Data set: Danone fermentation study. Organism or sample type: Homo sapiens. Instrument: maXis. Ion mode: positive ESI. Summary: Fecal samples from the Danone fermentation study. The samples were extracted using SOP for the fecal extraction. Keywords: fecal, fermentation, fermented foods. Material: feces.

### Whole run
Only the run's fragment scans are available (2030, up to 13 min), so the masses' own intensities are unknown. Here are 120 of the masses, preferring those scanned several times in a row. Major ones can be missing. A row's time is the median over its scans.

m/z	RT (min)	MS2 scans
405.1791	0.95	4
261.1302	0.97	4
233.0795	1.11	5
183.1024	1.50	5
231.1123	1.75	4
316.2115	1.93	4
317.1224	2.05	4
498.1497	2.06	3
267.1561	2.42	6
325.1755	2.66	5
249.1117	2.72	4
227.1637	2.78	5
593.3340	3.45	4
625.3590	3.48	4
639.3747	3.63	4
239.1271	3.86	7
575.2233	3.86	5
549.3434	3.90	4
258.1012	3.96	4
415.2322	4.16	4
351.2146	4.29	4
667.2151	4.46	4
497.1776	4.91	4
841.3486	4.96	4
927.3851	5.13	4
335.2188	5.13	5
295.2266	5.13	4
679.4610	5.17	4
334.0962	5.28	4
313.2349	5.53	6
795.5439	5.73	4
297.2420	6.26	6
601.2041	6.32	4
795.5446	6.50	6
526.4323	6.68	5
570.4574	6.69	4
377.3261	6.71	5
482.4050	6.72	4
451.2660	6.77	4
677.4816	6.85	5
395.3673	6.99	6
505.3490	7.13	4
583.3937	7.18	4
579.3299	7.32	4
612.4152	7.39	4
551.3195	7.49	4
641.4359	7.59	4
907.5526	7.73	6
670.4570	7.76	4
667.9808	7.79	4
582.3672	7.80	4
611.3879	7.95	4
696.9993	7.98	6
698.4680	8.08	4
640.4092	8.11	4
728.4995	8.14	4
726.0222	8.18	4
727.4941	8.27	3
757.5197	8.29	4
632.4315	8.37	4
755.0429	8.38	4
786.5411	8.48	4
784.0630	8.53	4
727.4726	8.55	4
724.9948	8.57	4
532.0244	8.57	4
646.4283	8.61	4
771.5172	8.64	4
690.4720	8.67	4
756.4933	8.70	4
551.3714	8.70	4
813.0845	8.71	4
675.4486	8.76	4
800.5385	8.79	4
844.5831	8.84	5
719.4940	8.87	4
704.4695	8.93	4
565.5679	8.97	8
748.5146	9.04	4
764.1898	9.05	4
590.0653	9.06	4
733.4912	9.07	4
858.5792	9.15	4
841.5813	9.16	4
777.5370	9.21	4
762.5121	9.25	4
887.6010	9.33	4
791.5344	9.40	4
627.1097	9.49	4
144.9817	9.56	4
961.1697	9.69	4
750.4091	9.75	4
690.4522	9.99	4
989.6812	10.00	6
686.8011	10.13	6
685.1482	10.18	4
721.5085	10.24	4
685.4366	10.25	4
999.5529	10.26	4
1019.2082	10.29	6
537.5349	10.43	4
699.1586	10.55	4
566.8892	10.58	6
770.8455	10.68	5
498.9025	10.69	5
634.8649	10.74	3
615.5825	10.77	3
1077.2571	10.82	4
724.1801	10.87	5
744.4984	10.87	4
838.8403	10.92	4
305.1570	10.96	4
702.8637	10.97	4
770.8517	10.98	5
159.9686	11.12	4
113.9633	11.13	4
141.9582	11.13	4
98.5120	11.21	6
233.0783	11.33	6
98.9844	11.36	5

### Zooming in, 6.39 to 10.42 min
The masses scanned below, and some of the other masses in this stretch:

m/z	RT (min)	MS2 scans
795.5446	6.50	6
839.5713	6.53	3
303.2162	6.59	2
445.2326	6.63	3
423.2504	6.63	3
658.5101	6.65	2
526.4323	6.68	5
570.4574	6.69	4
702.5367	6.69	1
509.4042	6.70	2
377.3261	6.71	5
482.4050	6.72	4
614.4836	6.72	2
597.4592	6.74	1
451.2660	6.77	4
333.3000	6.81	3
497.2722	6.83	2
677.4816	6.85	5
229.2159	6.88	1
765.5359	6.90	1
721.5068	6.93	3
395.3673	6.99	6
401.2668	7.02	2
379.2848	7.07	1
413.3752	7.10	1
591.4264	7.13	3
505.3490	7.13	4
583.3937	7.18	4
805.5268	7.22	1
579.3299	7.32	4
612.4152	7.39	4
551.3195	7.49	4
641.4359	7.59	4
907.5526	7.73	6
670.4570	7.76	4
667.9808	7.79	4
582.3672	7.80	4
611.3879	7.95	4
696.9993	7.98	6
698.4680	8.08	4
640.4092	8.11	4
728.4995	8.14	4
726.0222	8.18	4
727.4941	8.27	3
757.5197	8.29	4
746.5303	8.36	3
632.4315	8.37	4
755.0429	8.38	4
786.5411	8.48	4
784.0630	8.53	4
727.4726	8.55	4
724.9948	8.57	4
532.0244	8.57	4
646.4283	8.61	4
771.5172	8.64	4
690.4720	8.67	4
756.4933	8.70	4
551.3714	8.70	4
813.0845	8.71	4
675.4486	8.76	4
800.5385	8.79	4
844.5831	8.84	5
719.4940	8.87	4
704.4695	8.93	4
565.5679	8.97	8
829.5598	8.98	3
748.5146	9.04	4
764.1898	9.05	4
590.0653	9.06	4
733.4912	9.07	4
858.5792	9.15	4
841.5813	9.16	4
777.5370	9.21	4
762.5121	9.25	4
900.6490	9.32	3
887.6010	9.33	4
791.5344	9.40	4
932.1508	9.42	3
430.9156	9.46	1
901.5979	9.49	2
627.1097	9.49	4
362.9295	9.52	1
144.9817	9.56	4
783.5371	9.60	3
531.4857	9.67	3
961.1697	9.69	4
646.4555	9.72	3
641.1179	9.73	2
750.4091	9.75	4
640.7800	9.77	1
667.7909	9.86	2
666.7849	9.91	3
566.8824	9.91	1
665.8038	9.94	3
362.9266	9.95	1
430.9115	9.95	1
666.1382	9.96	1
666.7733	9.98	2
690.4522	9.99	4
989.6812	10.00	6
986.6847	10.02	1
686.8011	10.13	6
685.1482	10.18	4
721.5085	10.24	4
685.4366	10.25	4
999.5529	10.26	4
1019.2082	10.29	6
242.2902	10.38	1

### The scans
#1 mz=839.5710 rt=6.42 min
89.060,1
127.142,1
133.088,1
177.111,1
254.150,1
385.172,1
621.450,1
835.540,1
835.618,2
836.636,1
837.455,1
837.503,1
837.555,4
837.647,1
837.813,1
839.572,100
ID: Tentative composition C41H84NaO15+. Another ion of the same compound would help confirm this.

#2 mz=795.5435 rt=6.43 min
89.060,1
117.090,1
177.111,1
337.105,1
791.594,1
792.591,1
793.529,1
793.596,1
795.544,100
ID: Tentative composition C39H80NaO14+. Another ion of the same compound would help confirm this.

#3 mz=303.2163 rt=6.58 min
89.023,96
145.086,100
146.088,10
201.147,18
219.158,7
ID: Likely dibutyl 2-butoxybutanedioate, CCCCOC(=O)CC(OCCCC)C(=O)OCCCC (C16H30O5, [M+H]+). Confidence 0.72.
Peaks: m/z 219.158 C11H23O4+ (loss of C5H8O); m/z 201.147 C11H21O3+ (loss of C5H10O2); m/z 145.086 C7H13O3+ (loss of C9H18O2); m/z 89.023 C3H5O3+
Possible structures for C16H30O5 [M+H]+ (probability): dibutyl 2-butoxybutanedioate, CCCCOC(=O)CC(OCCCC)C(=O)OCCCC: 0.72; bis(2-methylpropyl) 2-(2-methylpropoxy)butanedioate, CC(C)COC(=O)CC(OCC(C)C)C(=O)OCC(C)C: 0.03; none of these: 0.25

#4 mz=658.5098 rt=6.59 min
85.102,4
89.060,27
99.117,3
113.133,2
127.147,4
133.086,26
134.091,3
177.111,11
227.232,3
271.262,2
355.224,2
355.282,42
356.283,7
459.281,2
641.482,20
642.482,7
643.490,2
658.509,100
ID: Tentatively C13-Alcohol-10-ethoxylate, CCCCCCCCCCCCCOCCOCCOCCOCCOCCOCCOCCOCCOCCOCCO or a related isomer (C33H68O11, [M+NH4]+). Confidence 0.51. Likely class: Organooxygen compounds.
Peaks: m/z 658.509 C33H72NO11+ precursor; m/z 641.482 C33H69O11+ (loss of NH3); m/z 459.281 C20H43O11+ (loss of C13H29N); m/z 355.282 C21H39O4+; m/z 271.262 C17H35O2+; m/z 177.111 C8H17O4+; m/z 133.086 C6H13O3+; m/z 99.117 C7H15+; m/z 89.060 C4H9O2+; m/z 85.102 C6H13+
Possible structures for C33H68O11 [M+NH4]+ (probability): C13-Alcohol-10-ethoxylate, CCCCCCCCCCCCCOCCOCCOCCOCCOCCOCCOCCOCCOCCOCCO: 0.40; CC(C)CCCCCCCCCCOCCOCCOCCOCCOCCOCCOCCOCCOCCOCCO: 0.07; none of these: 0.53

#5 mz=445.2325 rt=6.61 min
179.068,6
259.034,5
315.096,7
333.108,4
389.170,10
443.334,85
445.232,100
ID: Tentative composition C20H39NaO7P+.

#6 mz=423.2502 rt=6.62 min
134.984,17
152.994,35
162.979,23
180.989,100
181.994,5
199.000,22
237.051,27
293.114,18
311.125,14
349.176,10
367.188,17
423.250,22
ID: Likely dibutyl 2-dibutoxyphosphorylbutanedioate, CCCCOC(=O)CC(C(=O)OCCCC)P(=O)(OCCCC)OCCCC (C20H39O7P, [M+H]+). Confidence 0.76.
Peaks: m/z 423.250 C20H40O7P+ precursor; m/z 367.188 C16H32O7P+ (loss of C4H8); m/z 349.176 C16H30O6P+ (loss of C4H10O); m/z 311.125 C12H24O7P+ (loss of C8H16); m/z 293.114 C12H22O6P+ (loss of C8H18O); m/z 237.051 C8H14O6P+ (loss of C12H26O); m/z 199.000 C4H8O7P+; m/z 180.989 C4H6O6P+; m/z 162.979 C4H4O5P+; m/z 152.994 C3H6O5P+; m/z 134.984 C3H4O4P+
Possible structures for C20H39O7P [M+H]+ (probability): dibutyl 2-dibutoxyphosphorylbutanedioate, CCCCOC(=O)CC(C(=O)OCCCC)P(=O)(OCCCC)OCCCC: 0.76; none of these: 0.24

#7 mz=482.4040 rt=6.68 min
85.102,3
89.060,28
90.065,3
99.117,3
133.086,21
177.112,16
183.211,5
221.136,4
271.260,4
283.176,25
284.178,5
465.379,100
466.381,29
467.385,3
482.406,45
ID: Ion C25H56NO7+, likely [M+NH4]+ of C25H52O7; structure open. Confidence 0.89.
Peaks: m/z 482.406 C25H56NO7+ precursor; m/z 465.379 C25H53O7+ (loss of NH3); m/z 283.176 C12H27O7+ (loss of C13H29N); m/z 183.211 C13H27+
Possible structures for C25H52O7 [M+NH4]+ (probability): CCCCCCCCCCCCCOCCOCCOCCOCCOCCOCCO: 0.33; CC(C)CCCCCCCCCCOCCOCCOCCOCCOCCOCCO: 0.15; none of these: 0.52

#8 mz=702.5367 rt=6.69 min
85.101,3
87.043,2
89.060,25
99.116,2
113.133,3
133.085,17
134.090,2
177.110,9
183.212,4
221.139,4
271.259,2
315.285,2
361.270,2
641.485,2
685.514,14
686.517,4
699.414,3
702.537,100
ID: Tentatively CCCCCCCCCCCCCOCCOCCOCCOCCOCCOCCOCCOCCOCCOCCOCCO or a related isomer (C35H72O12, [M+NH4]+). Confidence 0.51. Likely class: Organooxygen compounds.
Peaks: m/z 702.537 C35H76NO12+ precursor; m/z 641.485 C33H69O11+ (loss of C2H7NO); m/z 221.139 C10H21O5+; m/z 133.085 C6H13O3+; m/z 113.133 C8H17+; m/z 99.116 C7H15+; m/z 89.060 C4H9O2+; m/z 87.043 C4H7O2+; m/z 85.101 C6H13+
Possible structures for C35H72O12 [M+NH4]+ (probability): CCCCCCCCCCCCCOCCOCCOCCOCCOCCOCCOCCOCCOCCOCCOCCO: 0.41; CC(C)CCCCCCCCCCOCCOCCOCCOCCOCCOCCOCCOCCOCCOCCOCCO: 0.07; none of these: 0.52

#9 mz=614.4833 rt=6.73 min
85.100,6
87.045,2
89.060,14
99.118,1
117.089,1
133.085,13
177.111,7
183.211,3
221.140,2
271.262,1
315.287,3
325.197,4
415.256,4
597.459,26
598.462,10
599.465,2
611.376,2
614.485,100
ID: Tentatively CCCCCCCCCCCCCOCCOCCOCCOCCOCCOCCOCCOCCOCCO or a related isomer (C31H64O10, [M+NH4]+). Confidence 0.51.
Peaks: m/z 614.485 C31H68NO10+ precursor; m/z 597.459 C31H65O10+ (loss of NH3); m/z 271.262 C17H35O2+; m/z 183.211 C13H27+; m/z 177.111 C8H17O4+; m/z 133.085 C6H13O3+; m/z 99.118 C7H15+; m/z 89.060 C4H9O2+; m/z 87.045 C4H7O2+; m/z 85.100 C6H13+
Possible structures for C31H64O10 [M+NH4]+ (probability): CCCCCCCCCCCCCOCCOCCOCCOCCOCCOCCOCCOCCOCCO: 0.37; CC(C)CCCCCCCCCCOCCOCCOCCOCCOCCOCCOCCOCCOCCO: 0.06; CCCCCCCCCCC(C)COCCOCCOCCOCCOCCOCCOCCOCCOCCO: 0.04; none of these: 0.53

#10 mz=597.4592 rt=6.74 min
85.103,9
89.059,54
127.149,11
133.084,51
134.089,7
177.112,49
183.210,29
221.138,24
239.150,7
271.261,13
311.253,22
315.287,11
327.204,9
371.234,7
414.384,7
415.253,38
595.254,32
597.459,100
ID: Appears at about the same time as scan 9, and the two masses fit one molecule, C31H64O10, as [M+NH4]+ there and [M+H]+ here. So this ion is probably C31H65O10+.
Peaks: m/z 597.459 C31H65O10+ precursor; m/z 415.253 C18H39O10+ (loss of C13H26); m/z 414.384 C29H50O+•; m/z 221.138 C10H21O5+; m/z 183.210 C13H27+; m/z 177.112 C8H17O4+; m/z 127.149 C9H19+; m/z 89.059 C4H9O2+
Possible structures for C31H64O10 [M+H]+ (probability): CCCCCCCCCCCCCOCCOCCOCCOCCOCCOCCOCCOCCOCCO: 0.08; CCCCCCCC(CCCCC)OCCOCCOCCOCCOCCOCCOCCOCCOCCO: 0.03; none of these: 0.89

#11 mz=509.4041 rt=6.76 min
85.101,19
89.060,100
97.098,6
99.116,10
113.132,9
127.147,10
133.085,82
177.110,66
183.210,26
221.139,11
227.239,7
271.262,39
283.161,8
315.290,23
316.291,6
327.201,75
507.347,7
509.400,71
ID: Ranked ion formulas (unconfirmed): C27H57O8+, score 0.57. If right, neutral C27H56O8, [M+H]+. Assuming C27H57O8+: peaks explained: 327.201 C14H31O8+, 315.290 C19H39O3+, 271.262 C17H35O2+, 183.210 C13H27+, 127.147 C9H19+, 113.132 C8H17+, 99.116 C7H15+, 85.101 C6H13+. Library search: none.

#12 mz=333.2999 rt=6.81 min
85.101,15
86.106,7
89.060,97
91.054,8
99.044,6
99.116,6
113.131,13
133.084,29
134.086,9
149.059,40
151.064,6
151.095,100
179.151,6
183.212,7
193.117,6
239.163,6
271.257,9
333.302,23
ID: The ion is C19H41O4+. A better scan would help confirm this.

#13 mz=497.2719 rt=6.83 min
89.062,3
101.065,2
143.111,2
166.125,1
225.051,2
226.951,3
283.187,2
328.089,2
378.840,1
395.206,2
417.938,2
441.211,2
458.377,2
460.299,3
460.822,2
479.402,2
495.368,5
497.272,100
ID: Tentative composition C28H42NaO4S+. A better scan would help confirm this.

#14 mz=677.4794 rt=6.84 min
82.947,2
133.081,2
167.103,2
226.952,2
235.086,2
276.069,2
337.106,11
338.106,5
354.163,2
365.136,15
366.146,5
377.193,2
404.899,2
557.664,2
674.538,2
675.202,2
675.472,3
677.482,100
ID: Tentative composition C34H70NaO11+. Another ion of the same compound would help confirm this.

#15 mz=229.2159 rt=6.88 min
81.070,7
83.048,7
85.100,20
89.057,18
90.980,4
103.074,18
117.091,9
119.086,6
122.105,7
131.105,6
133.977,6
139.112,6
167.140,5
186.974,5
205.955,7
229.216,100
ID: Ion C14H29O2+, likely [M+H]+ of C14H28O2; structure open.

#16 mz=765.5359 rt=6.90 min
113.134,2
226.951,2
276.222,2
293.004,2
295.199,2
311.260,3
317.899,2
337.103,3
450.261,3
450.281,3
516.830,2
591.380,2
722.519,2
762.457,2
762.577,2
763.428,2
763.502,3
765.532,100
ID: Tentative composition C38H78NaO13+. Another ion of the same compound would help confirm this.

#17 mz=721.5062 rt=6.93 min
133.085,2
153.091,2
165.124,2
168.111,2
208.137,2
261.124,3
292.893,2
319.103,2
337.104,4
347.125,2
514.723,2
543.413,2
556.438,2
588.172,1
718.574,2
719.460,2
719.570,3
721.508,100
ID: Tentative composition C36H74NaO12+. Another ion of the same compound would help confirm this.

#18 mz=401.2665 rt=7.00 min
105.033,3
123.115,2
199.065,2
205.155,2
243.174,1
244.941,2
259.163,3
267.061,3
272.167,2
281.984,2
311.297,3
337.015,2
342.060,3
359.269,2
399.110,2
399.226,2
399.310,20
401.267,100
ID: Tentative composition C23H38NaO4+. Another ion of the same compound would help confirm this.

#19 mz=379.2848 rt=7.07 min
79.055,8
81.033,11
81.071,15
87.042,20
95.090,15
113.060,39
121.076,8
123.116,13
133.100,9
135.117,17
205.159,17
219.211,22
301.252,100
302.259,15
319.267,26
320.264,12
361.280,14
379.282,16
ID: Ion C23H39O4+, likely [M+H]+ of C23H38O4; structure open. Confidence 0.83.
Peaks: m/z 379.282 C23H39O4+ precursor; m/z 302.259 C21H34O+•; m/z 301.252 C21H33O+ (loss of C2H6O3); m/z 219.211 C16H27+ (loss of C7H12O4); m/z 205.159 C14H21O+ (loss of C9H18O3); m/z 135.117 C10H15+; m/z 123.116 C9H15+; m/z 113.060 C6H9O2+; m/z 81.033 C5H5O+; m/z 79.055 C6H7+
Possible structures for C23H38O4 [M+H]+ (probability): Persenone A, CCCCCC=CCC=CCCCCCC=CC(=O)CC(O)COC(C)=O: 0.51; none of these: 0.49

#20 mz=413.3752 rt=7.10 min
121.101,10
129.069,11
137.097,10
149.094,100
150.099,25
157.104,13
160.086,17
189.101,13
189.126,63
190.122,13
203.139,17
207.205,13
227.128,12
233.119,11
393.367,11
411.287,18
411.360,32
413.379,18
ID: The ion is C29H49O+. A better scan would help confirm this.

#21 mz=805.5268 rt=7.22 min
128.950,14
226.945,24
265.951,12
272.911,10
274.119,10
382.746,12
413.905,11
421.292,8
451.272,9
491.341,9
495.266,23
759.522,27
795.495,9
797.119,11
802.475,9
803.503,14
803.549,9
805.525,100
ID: Precursor loses CH2O2 to 759.522. Formula: undetermined. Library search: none.

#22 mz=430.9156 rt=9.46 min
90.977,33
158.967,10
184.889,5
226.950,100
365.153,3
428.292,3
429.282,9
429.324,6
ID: Reads as salt cluster ion. Confidence 0.80.

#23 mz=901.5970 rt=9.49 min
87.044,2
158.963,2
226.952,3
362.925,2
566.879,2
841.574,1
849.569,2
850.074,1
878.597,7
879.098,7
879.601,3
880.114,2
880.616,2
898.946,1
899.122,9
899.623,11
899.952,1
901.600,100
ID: Precursor loses C2H4O2 to 841.574. Small ions: 87.044 C4H7O2+. Formula: undetermined. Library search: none.

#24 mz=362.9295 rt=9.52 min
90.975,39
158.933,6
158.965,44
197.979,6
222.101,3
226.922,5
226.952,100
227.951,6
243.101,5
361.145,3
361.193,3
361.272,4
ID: Reads as salt cluster ion. Confidence 0.80.

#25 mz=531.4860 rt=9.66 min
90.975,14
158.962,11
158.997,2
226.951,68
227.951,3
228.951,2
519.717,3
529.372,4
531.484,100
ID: Tentative composition C32H64N2NaO2+. Another ion of the same compound would help confirm this.

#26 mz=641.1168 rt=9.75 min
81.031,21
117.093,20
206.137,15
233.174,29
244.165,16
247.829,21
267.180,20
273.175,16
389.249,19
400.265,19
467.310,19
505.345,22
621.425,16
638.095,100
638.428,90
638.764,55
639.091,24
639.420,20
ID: Tentative composition C30H25O16+. A better scan would help confirm this. Much of the strong signal is not assigned to this ion.

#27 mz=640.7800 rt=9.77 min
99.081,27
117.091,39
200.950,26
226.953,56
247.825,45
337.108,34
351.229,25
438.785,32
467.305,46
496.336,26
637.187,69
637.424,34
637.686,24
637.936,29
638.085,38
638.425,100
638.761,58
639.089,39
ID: Small ions: 117.091 C6H13O2+, 99.081 C6H11O+. Formula: undetermined. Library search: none.

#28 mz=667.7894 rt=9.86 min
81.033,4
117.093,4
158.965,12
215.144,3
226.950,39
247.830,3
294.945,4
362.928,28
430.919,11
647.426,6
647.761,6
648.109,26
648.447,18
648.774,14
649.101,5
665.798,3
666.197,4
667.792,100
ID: Reads as inorganic or metal-containing ion. A better scan would help confirm this. Confidence 0.78.

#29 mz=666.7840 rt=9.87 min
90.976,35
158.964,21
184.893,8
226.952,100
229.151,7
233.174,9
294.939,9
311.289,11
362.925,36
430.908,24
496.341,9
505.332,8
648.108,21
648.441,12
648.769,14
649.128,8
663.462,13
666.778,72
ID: Reads as inorganic or metal-containing ion. Confidence 0.80.

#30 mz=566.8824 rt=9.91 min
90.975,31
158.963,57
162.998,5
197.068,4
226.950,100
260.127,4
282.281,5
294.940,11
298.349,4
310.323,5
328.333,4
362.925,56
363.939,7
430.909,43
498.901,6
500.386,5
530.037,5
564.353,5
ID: Reads as inorganic or metal-containing ion. Confidence 0.80.

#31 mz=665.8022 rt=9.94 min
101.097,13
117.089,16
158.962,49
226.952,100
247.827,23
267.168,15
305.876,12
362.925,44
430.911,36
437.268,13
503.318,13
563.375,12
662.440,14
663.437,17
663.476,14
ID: Reads as inorganic or metal-containing ion. Confidence 0.80.

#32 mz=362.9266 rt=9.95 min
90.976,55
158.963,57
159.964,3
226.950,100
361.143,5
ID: Reads as salt cluster ion. Confidence 0.80.

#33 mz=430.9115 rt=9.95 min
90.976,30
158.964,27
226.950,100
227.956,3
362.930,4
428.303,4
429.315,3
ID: Reads as salt cluster ion. Confidence 0.80.

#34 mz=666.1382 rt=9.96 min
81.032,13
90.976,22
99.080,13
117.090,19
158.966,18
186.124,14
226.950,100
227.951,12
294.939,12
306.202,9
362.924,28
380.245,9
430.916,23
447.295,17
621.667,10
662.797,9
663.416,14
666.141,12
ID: Reads as inorganic or metal-containing ion. Confidence 0.80.

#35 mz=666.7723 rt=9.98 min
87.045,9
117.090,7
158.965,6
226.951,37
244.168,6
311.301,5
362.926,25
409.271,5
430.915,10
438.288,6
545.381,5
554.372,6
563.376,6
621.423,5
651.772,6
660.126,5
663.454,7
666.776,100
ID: Reads as inorganic or metal-containing ion. A better scan would help confirm this. Confidence 0.78.

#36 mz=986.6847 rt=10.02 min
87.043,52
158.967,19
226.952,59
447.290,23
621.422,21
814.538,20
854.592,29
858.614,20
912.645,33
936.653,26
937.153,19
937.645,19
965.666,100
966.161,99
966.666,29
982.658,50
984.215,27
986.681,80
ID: Small ions: 87.043 C4H7O2+. Formula: undetermined. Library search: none.

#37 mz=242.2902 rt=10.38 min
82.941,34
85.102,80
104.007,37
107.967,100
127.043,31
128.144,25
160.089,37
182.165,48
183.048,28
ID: Formula: undetermined. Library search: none.

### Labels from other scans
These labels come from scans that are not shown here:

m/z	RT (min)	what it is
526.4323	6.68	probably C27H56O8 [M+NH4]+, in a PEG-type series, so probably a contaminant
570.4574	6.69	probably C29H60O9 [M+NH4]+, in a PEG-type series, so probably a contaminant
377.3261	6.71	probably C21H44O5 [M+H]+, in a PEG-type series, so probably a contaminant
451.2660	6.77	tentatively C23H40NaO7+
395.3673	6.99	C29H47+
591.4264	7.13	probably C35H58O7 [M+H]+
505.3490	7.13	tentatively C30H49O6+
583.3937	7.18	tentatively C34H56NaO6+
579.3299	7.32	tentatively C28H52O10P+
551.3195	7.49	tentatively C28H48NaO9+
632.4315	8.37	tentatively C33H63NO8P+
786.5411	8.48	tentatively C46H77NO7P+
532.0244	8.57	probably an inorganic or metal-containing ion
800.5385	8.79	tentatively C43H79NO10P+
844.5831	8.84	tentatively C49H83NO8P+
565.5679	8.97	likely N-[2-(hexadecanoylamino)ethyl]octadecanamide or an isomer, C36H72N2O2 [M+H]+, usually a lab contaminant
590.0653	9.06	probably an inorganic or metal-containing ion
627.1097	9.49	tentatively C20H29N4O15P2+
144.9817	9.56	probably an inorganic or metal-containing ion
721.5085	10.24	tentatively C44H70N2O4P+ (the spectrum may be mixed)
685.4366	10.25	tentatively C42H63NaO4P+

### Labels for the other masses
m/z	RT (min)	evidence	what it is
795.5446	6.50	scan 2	tentatively C39H80NaO14+
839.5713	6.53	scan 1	tentatively C41H84NaO15+
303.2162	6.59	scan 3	likely dibutyl 2-butoxybutanedioate, C16H30O5 [M+H]+, usually a lab contaminant
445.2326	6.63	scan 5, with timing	probably [M+Na]+ of the molecule that gives 423.2504 (likely dibutyl 2-dibutoxyphosphorylbutanedioate), usually a lab contaminant
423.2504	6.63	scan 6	likely dibutyl 2-dibutoxyphosphorylbutanedioate, C20H39O7P [M+H]+, usually a lab contaminant
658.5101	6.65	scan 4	tentatively C13-Alcohol-10-ethoxylate or an isomer, C33H68O11 [M+NH4]+, usually a lab contaminant
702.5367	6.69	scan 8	tentatively CCCCCCCCCCCCCOCCOCCOCCOCCOCCOCCOCCOCCOCCOCCOCCO or an isomer, C35H72O12 [M+NH4]+, usually a lab contaminant
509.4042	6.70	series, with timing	probably [M+H]+ of the molecule that gives 526.4323 (C27H56O8), in a PEG-type series, so probably a contaminant
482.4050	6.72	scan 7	probably C25H52O7 [M+NH4]+, in a PEG-type series, so probably a contaminant
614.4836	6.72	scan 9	tentatively CCCCCCCCCCCCCOCCOCCOCCOCCOCCOCCOCCOCCOCCO or an isomer, C31H64O10 [M+NH4]+, usually a lab contaminant
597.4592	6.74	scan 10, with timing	probably [M+H]+ of the molecule that gives 614.4836 (tentatively CCCCCCCCCCCCCOCCOCCOCCOCCOCCOCCOCCOCCOCCO or an isomer), usually a lab contaminant
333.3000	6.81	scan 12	probably C19H41O4+, in a PEG-type series, so probably a contaminant
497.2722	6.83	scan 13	tentatively C28H42NaO4S+
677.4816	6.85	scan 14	tentatively C34H70NaO11+
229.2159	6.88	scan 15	probably C14H28O2 [M+H]+
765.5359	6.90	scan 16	tentatively C38H78NaO13+
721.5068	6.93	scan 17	tentatively C36H74NaO12+
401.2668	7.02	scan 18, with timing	probably [M+Na]+ of the molecule that gives 379.2848 (C23H38O4)
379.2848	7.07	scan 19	probably C23H38O4 [M+H]+
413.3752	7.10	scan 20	probably C29H49O+
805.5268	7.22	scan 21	unlabelled
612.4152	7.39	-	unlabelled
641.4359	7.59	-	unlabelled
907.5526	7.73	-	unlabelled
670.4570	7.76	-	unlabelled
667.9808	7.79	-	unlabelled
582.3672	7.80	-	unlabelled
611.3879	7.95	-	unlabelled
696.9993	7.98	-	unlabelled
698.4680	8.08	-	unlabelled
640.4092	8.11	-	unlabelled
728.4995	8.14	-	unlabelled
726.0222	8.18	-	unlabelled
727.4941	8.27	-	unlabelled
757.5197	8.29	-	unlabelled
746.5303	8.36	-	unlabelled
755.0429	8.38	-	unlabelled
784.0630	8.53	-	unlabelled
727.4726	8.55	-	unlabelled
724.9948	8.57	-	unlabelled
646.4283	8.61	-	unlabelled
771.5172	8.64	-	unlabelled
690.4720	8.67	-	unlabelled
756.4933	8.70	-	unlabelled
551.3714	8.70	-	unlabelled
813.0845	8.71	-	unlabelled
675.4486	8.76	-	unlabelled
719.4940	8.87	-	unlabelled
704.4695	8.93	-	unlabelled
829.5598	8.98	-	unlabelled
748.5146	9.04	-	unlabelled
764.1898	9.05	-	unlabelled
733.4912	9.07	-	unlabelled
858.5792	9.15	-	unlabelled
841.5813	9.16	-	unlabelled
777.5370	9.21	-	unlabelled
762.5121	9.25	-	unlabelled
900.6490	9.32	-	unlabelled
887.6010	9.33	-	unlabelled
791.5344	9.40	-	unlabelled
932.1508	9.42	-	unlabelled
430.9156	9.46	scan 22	probably a salt cluster ion
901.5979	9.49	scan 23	unlabelled
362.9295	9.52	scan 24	probably a salt cluster ion
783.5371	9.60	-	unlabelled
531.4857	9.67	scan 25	tentatively C32H64N2NaO2+
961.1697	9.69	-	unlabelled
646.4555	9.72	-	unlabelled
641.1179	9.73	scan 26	tentatively C30H25O16+ (the spectrum may be mixed)
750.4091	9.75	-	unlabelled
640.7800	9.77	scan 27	unlabelled
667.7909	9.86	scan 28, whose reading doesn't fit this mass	unlabelled
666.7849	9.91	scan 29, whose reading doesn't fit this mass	unlabelled
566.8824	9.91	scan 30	probably an inorganic or metal-containing ion
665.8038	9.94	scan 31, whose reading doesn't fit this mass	unlabelled
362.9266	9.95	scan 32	probably a salt cluster ion
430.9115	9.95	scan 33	probably a salt cluster ion
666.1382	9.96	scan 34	probably an inorganic or metal-containing ion
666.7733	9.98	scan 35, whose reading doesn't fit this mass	unlabelled
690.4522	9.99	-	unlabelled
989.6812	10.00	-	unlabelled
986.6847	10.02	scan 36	unlabelled
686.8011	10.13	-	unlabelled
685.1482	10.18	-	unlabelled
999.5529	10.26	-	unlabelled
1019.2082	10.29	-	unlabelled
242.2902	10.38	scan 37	unlabelled

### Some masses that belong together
- At 6.63 min, 2 masses probably come from one molecule, likely dibutyl 2-dibutoxyphosphorylbutanedioate (C20H39O7P), usually a lab contaminant: 423.2504 [M+H]+ and 445.2326 [M+Na]+.
- At 6.68 min, 2 masses probably come from one molecule, C27H56O8, in a PEG-type series, so probably a contaminant: 526.4323 [M+NH4]+ and 509.4042 [M+H]+.
- At 6.72 min, 2 masses probably come from one molecule, tentatively CCCCCCCCCCCCCOCCOCCOCCOCCOCCOCCOCCOCCOCCO or an isomer (C31H64O10), usually a lab contaminant: 614.4836 [M+NH4]+ and 597.4592 [M+H]+.
- At 7.07 min, 2 masses probably come from one molecule, C23H38O4: 379.2848 [M+H]+ and 401.2668 [M+Na]+.